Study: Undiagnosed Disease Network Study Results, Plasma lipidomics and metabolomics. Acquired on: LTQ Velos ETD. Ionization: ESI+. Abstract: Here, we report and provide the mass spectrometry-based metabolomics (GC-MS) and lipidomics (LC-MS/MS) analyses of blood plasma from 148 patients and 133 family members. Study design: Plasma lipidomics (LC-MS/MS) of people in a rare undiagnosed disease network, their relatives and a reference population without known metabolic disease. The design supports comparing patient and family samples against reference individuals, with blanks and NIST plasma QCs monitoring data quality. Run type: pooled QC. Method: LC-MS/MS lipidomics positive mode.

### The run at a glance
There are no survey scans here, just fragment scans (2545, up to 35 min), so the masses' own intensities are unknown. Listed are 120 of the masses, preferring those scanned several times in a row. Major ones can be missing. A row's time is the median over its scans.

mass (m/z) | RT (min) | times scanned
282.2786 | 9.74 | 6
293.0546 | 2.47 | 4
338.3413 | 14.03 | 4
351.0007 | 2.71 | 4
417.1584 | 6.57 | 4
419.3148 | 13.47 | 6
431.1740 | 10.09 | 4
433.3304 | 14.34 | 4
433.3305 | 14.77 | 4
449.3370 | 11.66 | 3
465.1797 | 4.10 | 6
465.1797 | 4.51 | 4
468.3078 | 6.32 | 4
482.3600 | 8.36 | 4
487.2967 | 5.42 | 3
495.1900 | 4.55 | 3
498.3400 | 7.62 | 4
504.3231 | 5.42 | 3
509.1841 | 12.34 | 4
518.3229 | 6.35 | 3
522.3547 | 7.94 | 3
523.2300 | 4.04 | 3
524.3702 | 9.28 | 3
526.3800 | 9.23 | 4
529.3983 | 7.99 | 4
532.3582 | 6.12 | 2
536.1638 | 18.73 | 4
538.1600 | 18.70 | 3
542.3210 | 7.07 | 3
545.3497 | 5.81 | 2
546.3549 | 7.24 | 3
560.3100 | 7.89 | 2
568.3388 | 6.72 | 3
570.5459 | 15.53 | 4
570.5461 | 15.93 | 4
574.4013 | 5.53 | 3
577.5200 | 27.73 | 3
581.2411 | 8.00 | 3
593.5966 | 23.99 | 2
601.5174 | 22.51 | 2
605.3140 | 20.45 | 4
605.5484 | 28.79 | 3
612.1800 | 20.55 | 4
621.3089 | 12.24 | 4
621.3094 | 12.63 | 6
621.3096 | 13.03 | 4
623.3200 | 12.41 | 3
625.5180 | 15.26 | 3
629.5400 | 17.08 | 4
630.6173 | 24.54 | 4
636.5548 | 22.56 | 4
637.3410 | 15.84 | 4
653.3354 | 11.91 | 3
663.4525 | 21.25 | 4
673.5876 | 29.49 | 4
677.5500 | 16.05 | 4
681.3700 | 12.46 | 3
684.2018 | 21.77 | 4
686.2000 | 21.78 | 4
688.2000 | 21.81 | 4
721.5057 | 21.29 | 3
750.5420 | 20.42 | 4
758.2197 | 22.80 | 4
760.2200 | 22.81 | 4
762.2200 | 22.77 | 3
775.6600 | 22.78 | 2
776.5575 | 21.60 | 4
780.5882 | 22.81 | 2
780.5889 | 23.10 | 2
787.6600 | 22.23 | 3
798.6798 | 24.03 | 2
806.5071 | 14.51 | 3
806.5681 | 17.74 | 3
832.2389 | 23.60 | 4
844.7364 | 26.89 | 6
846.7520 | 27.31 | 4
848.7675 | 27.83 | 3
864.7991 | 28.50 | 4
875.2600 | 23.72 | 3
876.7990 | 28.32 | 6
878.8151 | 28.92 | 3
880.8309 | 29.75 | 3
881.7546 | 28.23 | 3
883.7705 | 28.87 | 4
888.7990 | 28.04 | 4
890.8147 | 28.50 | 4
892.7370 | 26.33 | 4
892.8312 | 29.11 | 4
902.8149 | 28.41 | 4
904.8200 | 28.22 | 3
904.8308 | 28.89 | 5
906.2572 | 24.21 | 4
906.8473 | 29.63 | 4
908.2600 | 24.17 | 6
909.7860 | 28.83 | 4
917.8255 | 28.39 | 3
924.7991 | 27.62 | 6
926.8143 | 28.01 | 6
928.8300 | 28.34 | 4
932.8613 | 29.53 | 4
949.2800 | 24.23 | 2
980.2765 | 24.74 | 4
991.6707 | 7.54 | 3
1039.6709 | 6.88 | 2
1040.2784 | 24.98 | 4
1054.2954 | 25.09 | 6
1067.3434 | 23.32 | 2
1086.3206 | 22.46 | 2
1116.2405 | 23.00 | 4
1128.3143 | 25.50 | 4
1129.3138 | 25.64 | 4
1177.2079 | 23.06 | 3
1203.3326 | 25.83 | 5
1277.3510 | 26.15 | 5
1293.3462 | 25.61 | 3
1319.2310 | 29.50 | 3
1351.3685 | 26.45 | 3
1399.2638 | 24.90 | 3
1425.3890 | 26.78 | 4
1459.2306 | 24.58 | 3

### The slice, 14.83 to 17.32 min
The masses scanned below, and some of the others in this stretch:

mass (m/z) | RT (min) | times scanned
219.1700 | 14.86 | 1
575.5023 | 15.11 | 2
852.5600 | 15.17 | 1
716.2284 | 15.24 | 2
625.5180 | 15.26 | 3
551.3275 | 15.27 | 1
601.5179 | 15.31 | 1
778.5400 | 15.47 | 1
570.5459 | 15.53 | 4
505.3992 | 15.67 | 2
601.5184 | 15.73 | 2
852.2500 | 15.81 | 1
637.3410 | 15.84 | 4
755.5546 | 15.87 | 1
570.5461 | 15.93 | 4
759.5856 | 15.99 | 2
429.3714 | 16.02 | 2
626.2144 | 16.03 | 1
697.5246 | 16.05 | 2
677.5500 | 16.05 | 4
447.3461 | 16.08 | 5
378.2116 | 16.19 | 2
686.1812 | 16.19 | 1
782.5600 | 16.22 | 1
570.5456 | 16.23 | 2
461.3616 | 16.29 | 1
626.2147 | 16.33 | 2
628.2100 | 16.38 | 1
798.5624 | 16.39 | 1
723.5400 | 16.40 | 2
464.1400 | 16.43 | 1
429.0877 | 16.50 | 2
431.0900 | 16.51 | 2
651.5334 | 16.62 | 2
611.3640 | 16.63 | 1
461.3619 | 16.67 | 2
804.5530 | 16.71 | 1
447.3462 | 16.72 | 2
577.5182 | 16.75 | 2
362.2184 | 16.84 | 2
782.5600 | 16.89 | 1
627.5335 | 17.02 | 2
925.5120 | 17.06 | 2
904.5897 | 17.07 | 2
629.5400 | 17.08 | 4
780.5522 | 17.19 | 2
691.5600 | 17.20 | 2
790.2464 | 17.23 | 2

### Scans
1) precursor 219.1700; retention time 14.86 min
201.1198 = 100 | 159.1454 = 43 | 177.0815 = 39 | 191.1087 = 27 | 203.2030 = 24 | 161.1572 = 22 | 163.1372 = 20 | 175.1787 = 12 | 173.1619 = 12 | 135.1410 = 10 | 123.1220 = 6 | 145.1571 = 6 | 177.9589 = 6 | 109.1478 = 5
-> Tentative composition C10H23N2O3+. Some main peaks are unassigned, so the spectrum may be mixed.

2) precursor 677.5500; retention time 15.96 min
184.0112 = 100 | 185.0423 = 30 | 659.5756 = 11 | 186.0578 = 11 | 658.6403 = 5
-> Tentative composition C37H76N2O6P+. What was isolated is the M+2 isotope of that ion.

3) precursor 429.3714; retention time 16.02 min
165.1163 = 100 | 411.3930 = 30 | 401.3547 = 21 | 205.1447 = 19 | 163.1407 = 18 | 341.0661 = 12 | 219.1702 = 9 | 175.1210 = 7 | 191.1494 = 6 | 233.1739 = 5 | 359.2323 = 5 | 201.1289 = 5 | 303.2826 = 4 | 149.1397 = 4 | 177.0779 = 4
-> Tentative composition C29H49O2+. This scan alone may not settle the call. Some main peaks are unassigned, so the spectrum may be mixed.

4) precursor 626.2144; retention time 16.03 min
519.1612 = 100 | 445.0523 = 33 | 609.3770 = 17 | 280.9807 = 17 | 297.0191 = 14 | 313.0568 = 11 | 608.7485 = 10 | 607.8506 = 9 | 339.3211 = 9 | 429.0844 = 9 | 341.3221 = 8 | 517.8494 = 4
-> Reads as siloxane background ion. This scan alone may not settle the call. Estimated probability 0.93.

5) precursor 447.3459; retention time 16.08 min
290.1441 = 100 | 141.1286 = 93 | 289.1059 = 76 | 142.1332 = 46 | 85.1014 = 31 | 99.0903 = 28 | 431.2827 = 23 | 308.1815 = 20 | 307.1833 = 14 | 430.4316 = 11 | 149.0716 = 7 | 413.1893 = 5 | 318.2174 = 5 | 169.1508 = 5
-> Tentative composition C28H47O4+. Some main peaks are unassigned, so the spectrum may be mixed.

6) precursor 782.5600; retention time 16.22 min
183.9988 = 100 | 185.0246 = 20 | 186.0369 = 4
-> Tentative composition C44H79NO8P+. What was isolated is the M+2 isotope of that ion.

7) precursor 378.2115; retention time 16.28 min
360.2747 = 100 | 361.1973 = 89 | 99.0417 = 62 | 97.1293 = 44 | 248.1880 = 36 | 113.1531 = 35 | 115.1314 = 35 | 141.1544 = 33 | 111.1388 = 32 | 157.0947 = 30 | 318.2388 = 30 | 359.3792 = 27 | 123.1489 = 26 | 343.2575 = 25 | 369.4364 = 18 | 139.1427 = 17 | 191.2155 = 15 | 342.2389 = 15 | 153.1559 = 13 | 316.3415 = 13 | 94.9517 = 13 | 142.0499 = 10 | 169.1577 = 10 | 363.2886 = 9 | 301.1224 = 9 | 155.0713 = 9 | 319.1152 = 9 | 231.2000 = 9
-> Tentative composition C17H32NO8+. This scan alone may not settle the call.

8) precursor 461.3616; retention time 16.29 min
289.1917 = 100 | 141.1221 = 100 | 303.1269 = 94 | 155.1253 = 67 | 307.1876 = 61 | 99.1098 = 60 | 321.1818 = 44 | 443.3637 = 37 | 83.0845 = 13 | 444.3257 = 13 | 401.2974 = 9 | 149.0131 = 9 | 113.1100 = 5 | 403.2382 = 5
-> Composition C29H49O4+; not identified further. This scan alone may not settle the call. Some main peaks are unassigned, so the spectrum may be mixed.

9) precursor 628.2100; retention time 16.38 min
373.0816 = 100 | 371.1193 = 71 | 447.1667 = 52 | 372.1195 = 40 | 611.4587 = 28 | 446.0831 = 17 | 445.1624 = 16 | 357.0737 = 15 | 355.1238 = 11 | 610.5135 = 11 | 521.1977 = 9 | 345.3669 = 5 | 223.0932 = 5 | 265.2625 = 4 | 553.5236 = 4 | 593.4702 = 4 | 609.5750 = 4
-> Reads as siloxane background ion. This scan alone may not settle the call. Estimated probability 0.93.

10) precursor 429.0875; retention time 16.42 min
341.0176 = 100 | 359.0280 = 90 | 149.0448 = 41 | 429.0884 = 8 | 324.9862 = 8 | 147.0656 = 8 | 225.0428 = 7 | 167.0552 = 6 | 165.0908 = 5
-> Reads as siloxane background ion. Estimated probability 0.95.

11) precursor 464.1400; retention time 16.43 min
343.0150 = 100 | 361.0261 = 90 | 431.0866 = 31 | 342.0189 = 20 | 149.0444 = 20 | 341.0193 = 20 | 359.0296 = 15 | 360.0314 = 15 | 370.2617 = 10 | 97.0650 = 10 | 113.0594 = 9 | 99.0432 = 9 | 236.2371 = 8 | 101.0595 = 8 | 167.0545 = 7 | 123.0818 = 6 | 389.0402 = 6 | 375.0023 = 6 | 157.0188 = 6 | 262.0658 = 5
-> Small ions: 101.0595 C5H9O2+, 97.0650 C6H9O+. Formula: undetermined. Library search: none.

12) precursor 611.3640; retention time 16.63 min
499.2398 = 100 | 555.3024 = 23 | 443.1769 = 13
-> Tentative composition C40H52O3P+. Estimated probability 0.66. Likely class: Benzene and substituted derivatives.
Fragment ions:
  m/z 443.1769 C28H28O3P+
  m/z 499.2398 C32H36O3P+
  m/z 555.3024 C36H44O3P+ (C4H8 lost)
Candidates for C40H51O3P [M+H]+, with the chance of each:
  CC(C)(C)c1ccc(OP(Oc2ccc(-c3ccccc3)cc2)Oc2ccc(C(C)(C)C)cc2C(C)(C)C)c(C(C)(C)C)c1 (in silico): 0.10
  other: 0.90

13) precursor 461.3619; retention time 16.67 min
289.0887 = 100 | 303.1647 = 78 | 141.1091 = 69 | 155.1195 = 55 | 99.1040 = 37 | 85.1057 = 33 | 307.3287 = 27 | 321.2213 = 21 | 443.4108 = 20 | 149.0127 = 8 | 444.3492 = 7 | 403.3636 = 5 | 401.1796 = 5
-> Tentative composition C29H49O4+. This scan alone may not settle the call. Some main peaks are unassigned, so the spectrum may be mixed.

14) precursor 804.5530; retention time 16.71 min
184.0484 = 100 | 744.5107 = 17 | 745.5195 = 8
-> Tentative composition C46H79NO8P+. Estimated probability 0.84. Likely class: Glycerophospholipids. This scan alone may not settle the call.
Fragment ions:
  m/z 744.5107 C44H73O7P+•

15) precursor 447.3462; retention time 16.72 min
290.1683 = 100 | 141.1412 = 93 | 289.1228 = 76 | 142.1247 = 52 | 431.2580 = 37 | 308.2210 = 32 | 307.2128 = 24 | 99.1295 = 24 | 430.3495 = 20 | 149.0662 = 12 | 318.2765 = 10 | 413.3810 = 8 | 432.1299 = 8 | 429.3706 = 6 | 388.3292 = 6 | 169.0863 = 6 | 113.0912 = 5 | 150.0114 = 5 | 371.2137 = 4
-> Tentative composition C28H47O4+. Some main peaks are unassigned, so the spectrum may be mixed.

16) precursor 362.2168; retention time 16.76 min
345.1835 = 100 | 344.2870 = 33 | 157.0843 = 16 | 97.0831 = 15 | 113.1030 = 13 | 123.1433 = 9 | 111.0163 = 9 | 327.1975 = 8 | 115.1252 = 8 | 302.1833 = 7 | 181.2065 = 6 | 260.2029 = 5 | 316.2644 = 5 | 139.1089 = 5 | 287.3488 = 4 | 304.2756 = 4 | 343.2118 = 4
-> Composition C17H32NO7+; not identified further. This scan alone may not settle the call.

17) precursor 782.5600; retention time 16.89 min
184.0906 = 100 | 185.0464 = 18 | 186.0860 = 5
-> Tentative composition C44H79NO8P+. What was isolated is the M+2 isotope of that ion.

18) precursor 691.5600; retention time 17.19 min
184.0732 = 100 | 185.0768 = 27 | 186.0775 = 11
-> Reads as inorganic or metal-containing ion. This scan alone may not settle the call. Estimated probability 0.71.

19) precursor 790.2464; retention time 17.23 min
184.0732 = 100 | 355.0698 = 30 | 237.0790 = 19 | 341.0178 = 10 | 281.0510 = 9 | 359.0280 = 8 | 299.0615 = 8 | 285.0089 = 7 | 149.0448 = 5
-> Reads as siloxane background ion. Estimated probability 0.95.

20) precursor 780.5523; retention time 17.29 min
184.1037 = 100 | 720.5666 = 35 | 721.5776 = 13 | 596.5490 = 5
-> Tentative composition C44H79NO8P+. Some main peaks are unassigned, so the spectrum may be mixed.

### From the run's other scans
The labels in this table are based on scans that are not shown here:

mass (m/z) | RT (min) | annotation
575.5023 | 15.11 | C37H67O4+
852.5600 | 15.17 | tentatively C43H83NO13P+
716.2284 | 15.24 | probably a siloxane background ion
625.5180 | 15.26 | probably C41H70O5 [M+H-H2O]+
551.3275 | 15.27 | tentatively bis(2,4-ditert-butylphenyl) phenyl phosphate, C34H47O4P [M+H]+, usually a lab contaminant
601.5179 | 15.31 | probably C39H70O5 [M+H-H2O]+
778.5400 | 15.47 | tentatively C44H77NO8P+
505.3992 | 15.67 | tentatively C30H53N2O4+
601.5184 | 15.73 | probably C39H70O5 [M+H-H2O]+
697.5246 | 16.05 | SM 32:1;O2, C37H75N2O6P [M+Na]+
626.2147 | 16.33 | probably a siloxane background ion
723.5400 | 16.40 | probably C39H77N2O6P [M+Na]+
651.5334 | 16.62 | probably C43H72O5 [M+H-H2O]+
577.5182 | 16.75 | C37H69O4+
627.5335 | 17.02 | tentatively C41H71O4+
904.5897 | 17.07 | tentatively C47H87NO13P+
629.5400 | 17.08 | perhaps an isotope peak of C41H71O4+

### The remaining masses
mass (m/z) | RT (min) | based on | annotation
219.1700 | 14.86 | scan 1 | tentatively C10H23N2O3+ (the spectrum may be mixed)
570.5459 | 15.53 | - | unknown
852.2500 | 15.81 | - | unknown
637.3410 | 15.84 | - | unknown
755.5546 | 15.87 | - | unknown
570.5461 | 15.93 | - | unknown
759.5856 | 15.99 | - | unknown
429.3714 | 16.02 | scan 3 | tentatively C29H49O2+ (the spectrum may be mixed)
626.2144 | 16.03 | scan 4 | probably a siloxane background ion
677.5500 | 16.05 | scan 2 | perhaps an isotope peak of C37H76N2O6P+
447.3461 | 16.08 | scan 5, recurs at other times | tentatively C28H47O4+ (the spectrum may be mixed) (perhaps background, or a peak's tail)
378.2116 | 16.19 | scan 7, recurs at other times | tentatively C17H32NO8+ (perhaps background, or a peak's tail)
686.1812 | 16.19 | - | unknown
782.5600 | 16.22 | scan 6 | perhaps an isotope peak of C44H79NO8P+
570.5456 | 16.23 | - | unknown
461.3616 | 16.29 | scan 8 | probably C29H49O4+ (the spectrum may be mixed)
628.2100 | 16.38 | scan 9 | probably a siloxane background ion
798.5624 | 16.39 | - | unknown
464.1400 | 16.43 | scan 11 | unknown
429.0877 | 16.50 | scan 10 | probably a siloxane background ion
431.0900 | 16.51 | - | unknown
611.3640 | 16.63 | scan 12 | tentatively C40H52O3P+
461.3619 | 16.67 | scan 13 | tentatively C29H49O4+ (the spectrum may be mixed)
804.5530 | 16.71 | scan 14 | tentatively C46H79NO8P+
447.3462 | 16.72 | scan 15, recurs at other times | tentatively C28H47O4+ (the spectrum may be mixed) (perhaps background, or a peak's tail)
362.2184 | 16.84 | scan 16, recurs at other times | probably C17H32NO7+ (perhaps background, or a peak's tail)
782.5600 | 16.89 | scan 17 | perhaps an isotope peak of C44H79NO8P+
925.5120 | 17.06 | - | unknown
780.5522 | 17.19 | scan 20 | tentatively C44H79NO8P+ (the spectrum may be mixed)
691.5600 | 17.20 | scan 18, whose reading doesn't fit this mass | unknown
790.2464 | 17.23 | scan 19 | probably a siloxane background ion